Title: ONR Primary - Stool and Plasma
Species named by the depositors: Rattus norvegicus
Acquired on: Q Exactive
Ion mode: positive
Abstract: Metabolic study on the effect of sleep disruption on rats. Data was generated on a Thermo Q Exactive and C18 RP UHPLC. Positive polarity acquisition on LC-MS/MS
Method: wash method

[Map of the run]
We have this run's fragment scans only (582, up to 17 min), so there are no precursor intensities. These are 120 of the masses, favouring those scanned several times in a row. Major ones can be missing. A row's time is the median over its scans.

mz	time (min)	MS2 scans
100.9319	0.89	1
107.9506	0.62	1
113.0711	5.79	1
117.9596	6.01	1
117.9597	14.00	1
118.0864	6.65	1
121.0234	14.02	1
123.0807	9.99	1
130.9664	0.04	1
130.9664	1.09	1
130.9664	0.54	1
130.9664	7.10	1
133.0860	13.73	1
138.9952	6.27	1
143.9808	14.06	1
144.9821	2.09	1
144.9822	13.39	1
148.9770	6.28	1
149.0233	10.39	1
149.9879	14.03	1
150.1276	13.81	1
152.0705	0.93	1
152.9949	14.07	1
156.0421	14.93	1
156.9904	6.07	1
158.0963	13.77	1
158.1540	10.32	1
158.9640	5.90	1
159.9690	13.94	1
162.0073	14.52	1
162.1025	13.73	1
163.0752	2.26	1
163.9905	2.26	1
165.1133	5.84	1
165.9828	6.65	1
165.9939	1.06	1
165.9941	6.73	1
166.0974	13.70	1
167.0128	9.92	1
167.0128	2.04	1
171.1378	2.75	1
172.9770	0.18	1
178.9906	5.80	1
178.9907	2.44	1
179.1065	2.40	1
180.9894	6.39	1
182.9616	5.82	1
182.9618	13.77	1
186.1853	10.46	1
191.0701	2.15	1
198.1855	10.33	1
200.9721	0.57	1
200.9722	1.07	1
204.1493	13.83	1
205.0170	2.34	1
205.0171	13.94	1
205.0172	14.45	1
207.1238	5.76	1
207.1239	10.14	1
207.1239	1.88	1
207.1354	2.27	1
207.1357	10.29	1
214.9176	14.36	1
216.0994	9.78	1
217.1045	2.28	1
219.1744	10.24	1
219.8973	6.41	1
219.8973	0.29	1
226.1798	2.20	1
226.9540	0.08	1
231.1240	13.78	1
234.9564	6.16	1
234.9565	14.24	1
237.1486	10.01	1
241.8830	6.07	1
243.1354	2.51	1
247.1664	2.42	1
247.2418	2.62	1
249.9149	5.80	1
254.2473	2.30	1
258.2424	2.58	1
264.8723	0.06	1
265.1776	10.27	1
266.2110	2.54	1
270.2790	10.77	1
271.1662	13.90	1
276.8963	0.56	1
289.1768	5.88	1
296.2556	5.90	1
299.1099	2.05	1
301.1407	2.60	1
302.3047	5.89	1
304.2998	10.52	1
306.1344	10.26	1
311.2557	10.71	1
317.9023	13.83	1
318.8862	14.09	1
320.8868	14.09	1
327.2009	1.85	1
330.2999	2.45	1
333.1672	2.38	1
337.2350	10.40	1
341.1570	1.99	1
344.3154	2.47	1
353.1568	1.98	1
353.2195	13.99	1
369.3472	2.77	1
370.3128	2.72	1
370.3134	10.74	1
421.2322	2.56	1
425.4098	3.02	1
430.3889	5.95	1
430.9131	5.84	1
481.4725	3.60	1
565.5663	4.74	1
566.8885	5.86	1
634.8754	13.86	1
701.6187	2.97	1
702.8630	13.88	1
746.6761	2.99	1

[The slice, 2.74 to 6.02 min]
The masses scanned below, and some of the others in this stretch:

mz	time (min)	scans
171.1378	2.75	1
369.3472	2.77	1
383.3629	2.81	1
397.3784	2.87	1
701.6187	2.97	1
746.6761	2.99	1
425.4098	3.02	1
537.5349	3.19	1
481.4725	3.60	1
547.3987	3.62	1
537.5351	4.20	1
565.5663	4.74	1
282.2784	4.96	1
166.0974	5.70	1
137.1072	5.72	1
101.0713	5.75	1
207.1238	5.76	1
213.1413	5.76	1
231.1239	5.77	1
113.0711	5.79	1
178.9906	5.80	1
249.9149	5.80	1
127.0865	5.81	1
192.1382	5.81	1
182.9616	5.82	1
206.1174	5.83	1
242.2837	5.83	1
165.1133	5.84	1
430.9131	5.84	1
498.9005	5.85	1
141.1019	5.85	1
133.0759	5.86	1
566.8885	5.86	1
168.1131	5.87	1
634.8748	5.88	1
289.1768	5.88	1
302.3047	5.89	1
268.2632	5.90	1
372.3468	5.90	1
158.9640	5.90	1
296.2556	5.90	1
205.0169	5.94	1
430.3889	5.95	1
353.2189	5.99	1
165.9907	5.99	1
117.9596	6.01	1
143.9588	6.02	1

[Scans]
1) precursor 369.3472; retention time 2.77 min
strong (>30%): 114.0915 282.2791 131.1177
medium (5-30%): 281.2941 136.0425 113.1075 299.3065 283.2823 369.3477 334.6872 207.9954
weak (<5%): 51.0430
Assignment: Ion C22H45N2O2+, likely [M+H]+ of C22H44N2O2; structure open. Estimated probability 0.91. Likely class: Fatty Acyls.
Annotated peaks:
m/z 113.1075 C6H13N2+
m/z 114.0915 C6H12NO+
m/z 131.1177 C6H15N2O+
m/z 282.2791 C18H36NO+ (C4H9NO lost)
m/z 299.3065 C18H39N2O+ (C4H6O lost)
m/z 369.3477 C22H45N2O2+ (precursor)

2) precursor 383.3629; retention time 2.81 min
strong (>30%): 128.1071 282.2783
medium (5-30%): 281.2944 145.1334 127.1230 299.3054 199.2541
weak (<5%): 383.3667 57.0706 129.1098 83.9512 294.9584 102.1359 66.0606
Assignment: Ion C23H47N2O2+, likely [M+H]+ of C23H46N2O2; structure open. Estimated probability 0.99.
Annotated peaks:
m/z 57.0706 C4H9+
m/z 127.1230 C7H15N2+
m/z 128.1071 C7H14NO+
m/z 145.1334 C7H17N2O+
m/z 281.2944 C18H37N2+
m/z 282.2783 C18H36NO+
m/z 299.3054 C18H39N2O+ (C5H8O lost)
m/z 383.3667 C23H47N2O2+ (precursor)

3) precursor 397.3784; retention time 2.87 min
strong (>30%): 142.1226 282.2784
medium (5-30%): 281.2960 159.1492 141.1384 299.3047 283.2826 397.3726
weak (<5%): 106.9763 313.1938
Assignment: Ion C24H49N2O2+, likely [M+H]+ of C24H48N2O2; structure open. Estimated probability 0.99. Likely class: Fatty Acyls.
Possible structures for C24H48N2O2 [M+H]+ (probability):
CCCCCCCCCCCCCCCC(=O)NCCNC(=O)CCCCC (in silico), p=13%
something else, p=87%
Annotated peaks:
m/z 141.1384 C8H17N2+
m/z 142.1226 C8H16NO+
m/z 159.1492 C8H19N2O+
m/z 281.2960 C18H37N2+
m/z 282.2784 C18H36NO+
m/z 299.3047 C18H39N2O+ (C6H10O lost)

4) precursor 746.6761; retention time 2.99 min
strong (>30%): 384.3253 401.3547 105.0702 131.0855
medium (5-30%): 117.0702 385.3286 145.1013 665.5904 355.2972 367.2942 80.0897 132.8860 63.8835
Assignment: Unknown.

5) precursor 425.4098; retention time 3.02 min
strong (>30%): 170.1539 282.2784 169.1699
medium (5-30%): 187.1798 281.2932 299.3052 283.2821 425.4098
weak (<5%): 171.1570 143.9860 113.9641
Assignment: Ion C26H53N2O2+, likely [M+H]+ of C26H52N2O2; structure open. Estimated probability 0.99.
Possible structures for C26H52N2O2 [M+H]+ (probability):
CCCCCCCCCCCCCCCC(=O)NCCNC(=O)CCCCCCC (in silico), p=20%
something else, p=80%
Annotated peaks:
m/z 169.1699 C10H21N2+
m/z 170.1539 C10H20NO+
m/z 187.1798 C10H23N2O+
m/z 282.2784 C18H36NO+
m/z 299.3052 C18H39N2O+
m/z 425.4098 C26H53N2O2+ (precursor)

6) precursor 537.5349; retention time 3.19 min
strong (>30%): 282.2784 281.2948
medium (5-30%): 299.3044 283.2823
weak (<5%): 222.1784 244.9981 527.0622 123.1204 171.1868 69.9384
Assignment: Tentatively N-[2-(hexadecanoylamino)ethyl]hexadecanamide, CCCCCCCCCCCCCCCC(=O)NCCNC(=O)CCCCCCCCCCCCCCC or a related isomer (C34H68N2O2, [M+H]+). Estimated probability 0.51.
Possible structures for C34H68N2O2 [M+H]+ (probability):
N-[2-(hexadecanoylamino)ethyl]hexadecanamide, CCCCCCCCCCCCCCCC(=O)NCCNC(=O)CCCCCCCCCCCCCCC, p=39%
something else, p=61%
Annotated peaks:
m/z 281.2948 C18H37N2+
m/z 282.2784 C18H36NO+

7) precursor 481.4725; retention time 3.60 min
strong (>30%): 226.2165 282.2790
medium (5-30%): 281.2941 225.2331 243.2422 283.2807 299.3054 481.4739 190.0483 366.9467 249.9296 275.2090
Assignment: Ion C30H61N2O2+, likely [M+H]+ of C30H60N2O2; structure open. Estimated probability 0.96.
Possible structures for C30H60N2O2 [M+H]+ (probability):
CCCCCCCCCCCCCCCC(=O)NCCNC(=O)CCCCCCCCCCC (in silico), p=18%
something else, p=82%
Annotated peaks:
m/z 225.2331 C14H29N2+
m/z 226.2165 C14H28NO+
m/z 282.2790 C18H36NO+
m/z 299.3054 C18H39N2O+
m/z 481.4739 C30H61N2O2+ (precursor)

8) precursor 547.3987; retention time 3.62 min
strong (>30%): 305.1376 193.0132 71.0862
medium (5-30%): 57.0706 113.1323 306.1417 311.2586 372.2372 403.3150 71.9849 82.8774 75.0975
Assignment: Ion C33H55O6+, likely [M+H]+ of C33H54O6; structure open. Estimated probability 0.99. Likely class: Benzene and substituted derivatives.
Annotated peaks:
m/z 57.0706 C4H9+
m/z 71.0862 C5H11+
m/z 113.1323 C8H17+
m/z 193.0132 C9H5O5+
m/z 305.1376 C17H21O5+
m/z 311.2586 C19H35O3+

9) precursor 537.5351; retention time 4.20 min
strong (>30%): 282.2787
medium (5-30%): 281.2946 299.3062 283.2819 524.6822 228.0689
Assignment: Tentatively N-[2-(hexadecanoylamino)ethyl]hexadecanamide, CCCCCCCCCCCCCCCC(=O)NCCNC(=O)CCCCCCCCCCCCCCC or a related isomer (C34H68N2O2, [M+H]+). Estimated probability 0.51.
Possible structures for C34H68N2O2 [M+H]+ (probability):
N-[2-(hexadecanoylamino)ethyl]hexadecanamide, CCCCCCCCCCCCCCCC(=O)NCCNC(=O)CCCCCCCCCCCCCCC, p=40%
something else, p=60%
Annotated peaks:
m/z 281.2946 C18H37N2+
m/z 282.2787 C18H36NO+
m/z 299.3062 C18H39N2O+

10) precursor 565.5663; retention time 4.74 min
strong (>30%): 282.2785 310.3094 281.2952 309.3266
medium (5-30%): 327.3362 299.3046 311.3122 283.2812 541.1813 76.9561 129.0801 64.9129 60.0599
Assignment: Tentatively N-[2-(hexadecanoylamino)ethyl]octadecanamide, CCCCCCCCCCCCCCCCCC(=O)NCCNC(=O)CCCCCCCCCCCCCCC or a related isomer (C36H72N2O2, [M+H]+). Estimated probability 0.52.
Possible structures for C36H72N2O2 [M+H]+ (probability):
N-[2-(hexadecanoylamino)ethyl]octadecanamide, CCCCCCCCCCCCCCCCCC(=O)NCCNC(=O)CCCCCCCCCCCCCCC, p=43%
something else, p=57%
Annotated peaks:
m/z 281.2952 C18H37N2+
m/z 282.2785 C18H36NO+
m/z 309.3266 C20H41N2+
m/z 310.3094 C20H40NO+
m/z 327.3362 C20H43N2O+

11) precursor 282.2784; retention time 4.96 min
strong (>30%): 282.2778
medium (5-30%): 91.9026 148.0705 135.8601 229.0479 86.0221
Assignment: Ion formula probably C18H36NO+.

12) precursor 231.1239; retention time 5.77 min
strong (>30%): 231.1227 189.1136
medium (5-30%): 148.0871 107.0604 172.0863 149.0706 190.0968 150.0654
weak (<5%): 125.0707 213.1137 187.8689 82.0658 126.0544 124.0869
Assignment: Ion C12H15N4O+, likely [M+H]+ of C12H14N4O; structure open. Estimated probability 0.88.
Annotated peaks:
m/z 82.0658 C5H8N+
m/z 107.0604 C6H7N2+
m/z 124.0869 C6H10N3+
m/z 125.0707 C6H9N2O+
m/z 148.0871 C8H10N3+ (C4H5NO lost)
m/z 149.0706 C8H9N2O+ (C4H6N2 lost)
m/z 150.0654 C7H8N3O+ (C5H7N lost)
m/z 172.0863 C10H10N3+ (C2H5NO lost)
m/z 189.1136 C10H13N4+ (C2H2O lost)
m/z 190.0968 C10H12N3O+ (C2H3N lost)
m/z 213.1137 C12H13N4+ (H2O lost)
m/z 231.1227 C12H15N4O+ (precursor)

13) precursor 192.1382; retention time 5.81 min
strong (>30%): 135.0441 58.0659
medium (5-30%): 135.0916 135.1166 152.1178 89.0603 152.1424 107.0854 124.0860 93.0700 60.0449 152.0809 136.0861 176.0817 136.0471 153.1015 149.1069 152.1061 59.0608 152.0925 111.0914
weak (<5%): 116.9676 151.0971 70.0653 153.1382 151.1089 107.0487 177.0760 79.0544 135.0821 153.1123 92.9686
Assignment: Ion formula probably C12H18NO+. This spectrum alone may not be enough to confirm it. Much of the strong signal is not assigned to this ion.

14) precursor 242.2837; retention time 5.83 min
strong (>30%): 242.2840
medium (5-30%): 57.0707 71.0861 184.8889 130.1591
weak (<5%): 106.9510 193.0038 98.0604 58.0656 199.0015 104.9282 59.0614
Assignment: Ion formula C16H36N+; adduct and structure open. This scan alone may not settle the call. Estimated probability 0.98.
Annotated peaks:
m/z 57.0707 C4H9+
m/z 58.0656 C3H8N+
m/z 71.0861 C5H11+
m/z 130.1591 C8H20N+
m/z 242.2840 C16H36N+ (precursor)

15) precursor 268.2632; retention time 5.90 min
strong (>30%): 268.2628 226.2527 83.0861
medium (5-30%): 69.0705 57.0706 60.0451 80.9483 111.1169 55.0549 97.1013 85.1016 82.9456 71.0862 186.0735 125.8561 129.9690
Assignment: Ion formula C17H34NO+; adduct and structure open. Estimated probability 0.99.
Annotated peaks:
m/z 55.0549 C4H7+
m/z 57.0706 C4H9+
m/z 60.0451 C2H6NO+
m/z 69.0705 C5H9+
m/z 71.0862 C5H11+
m/z 83.0861 C6H11+
m/z 85.1016 C6H13+
m/z 97.1013 C7H13+
m/z 111.1169 C8H15+
m/z 226.2527 C15H32N+ (C2H2O lost)
m/z 268.2628 C17H34NO+ (precursor)

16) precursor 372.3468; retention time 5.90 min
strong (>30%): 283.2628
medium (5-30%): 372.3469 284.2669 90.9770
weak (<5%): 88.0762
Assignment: Ion formula C22H46NO3+; adduct and structure open. Estimated probability 0.90.
Annotated peaks:
m/z 283.2628 C18H35O2+ (C4H11NO lost)
m/z 372.3469 C22H46NO3+ (precursor)

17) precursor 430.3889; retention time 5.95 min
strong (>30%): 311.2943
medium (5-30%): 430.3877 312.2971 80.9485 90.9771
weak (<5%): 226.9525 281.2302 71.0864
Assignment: Ion C25H52NO4+, likely [M]+ of C25H52NO4; structure open. Estimated probability 0.81.
Possible structures (probability):
bis(2-hydroxyethyl)-methyl-(2-octadecanoyloxyethyl)azanium, CCCCCCCCCCCCCCCCCC(=O)OCC[N+](C)(CCO)CCO as [M]+, p=54%
2-(2-prop-2-enoxyethoxy)ethyl octadecanoate, C=CCOCCOCCOC(=O)CCCCCCCCCCCCCCCCC as [M+NH4]+, p=4%
2-[2-[2-(methylamino)ethoxy]ethoxy]ethyl octadecanoate, CCCCCCCCCCCCCCCCCC(=O)OCCOCCOCCNC as [M+H]+, p=3%
something else, p=39%
Annotated peaks:
m/z 311.2943 C20H39O2+
m/z 430.3877 C25H52NO4+ (precursor)

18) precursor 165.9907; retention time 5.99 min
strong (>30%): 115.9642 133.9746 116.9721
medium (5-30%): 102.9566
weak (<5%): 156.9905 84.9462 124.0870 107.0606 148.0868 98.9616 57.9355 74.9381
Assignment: Reads as inorganic or metal-containing ion. Estimated probability 0.80.

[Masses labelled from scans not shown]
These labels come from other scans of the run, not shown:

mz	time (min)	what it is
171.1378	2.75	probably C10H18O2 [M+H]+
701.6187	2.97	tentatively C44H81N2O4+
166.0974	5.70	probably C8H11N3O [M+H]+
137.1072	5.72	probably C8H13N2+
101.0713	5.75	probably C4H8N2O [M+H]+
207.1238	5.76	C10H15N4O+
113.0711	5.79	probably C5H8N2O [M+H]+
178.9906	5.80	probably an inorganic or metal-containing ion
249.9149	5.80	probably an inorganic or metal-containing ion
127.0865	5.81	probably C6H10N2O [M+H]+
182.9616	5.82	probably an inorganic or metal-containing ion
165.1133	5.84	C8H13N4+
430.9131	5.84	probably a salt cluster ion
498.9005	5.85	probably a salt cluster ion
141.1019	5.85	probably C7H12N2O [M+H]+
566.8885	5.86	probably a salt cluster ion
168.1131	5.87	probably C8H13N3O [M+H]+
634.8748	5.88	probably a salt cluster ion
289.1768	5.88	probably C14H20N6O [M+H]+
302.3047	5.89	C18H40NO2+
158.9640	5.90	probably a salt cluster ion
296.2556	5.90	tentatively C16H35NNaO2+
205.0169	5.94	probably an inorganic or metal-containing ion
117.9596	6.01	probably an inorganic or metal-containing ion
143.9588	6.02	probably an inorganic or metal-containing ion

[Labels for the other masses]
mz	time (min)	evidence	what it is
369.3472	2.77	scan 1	probably C22H44N2O2 [M+H]+
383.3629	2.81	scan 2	probably C23H46N2O2 [M+H]+
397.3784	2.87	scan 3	probably C24H48N2O2 [M+H]+
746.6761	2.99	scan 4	unknown
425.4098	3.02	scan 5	probably C26H52N2O2 [M+H]+
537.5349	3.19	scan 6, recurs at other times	tentatively N-[2-(hexadecanoylamino)ethyl]hexadecanamide or an isomer, C34H68N2O2 [M+H]+, usually a lab contaminant (perhaps background, or a peak's tail)
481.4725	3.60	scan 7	probably C30H60N2O2 [M+H]+
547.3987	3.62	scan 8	probably C33H54O6 [M+H]+
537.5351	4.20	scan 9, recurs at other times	tentatively N-[2-(hexadecanoylamino)ethyl]hexadecanamide or an isomer, C34H68N2O2 [M+H]+, usually a lab contaminant (perhaps background, or a peak's tail)
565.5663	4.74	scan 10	tentatively N-[2-(hexadecanoylamino)ethyl]octadecanamide or an isomer, C36H72N2O2 [M+H]+, usually a lab contaminant
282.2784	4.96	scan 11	tentatively C18H36NO+
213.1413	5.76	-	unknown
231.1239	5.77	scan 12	probably C12H14N4O [M+H]+
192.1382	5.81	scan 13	tentatively C12H18NO+ (the spectrum may be mixed)
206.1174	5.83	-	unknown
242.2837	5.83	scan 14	probably C16H36N+
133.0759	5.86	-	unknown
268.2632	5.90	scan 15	C17H34NO+
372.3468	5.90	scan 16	C22H46NO3+
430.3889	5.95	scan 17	probably C25H52NO4 [M]+
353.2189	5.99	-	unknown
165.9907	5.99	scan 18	probably an inorganic or metal-containing ion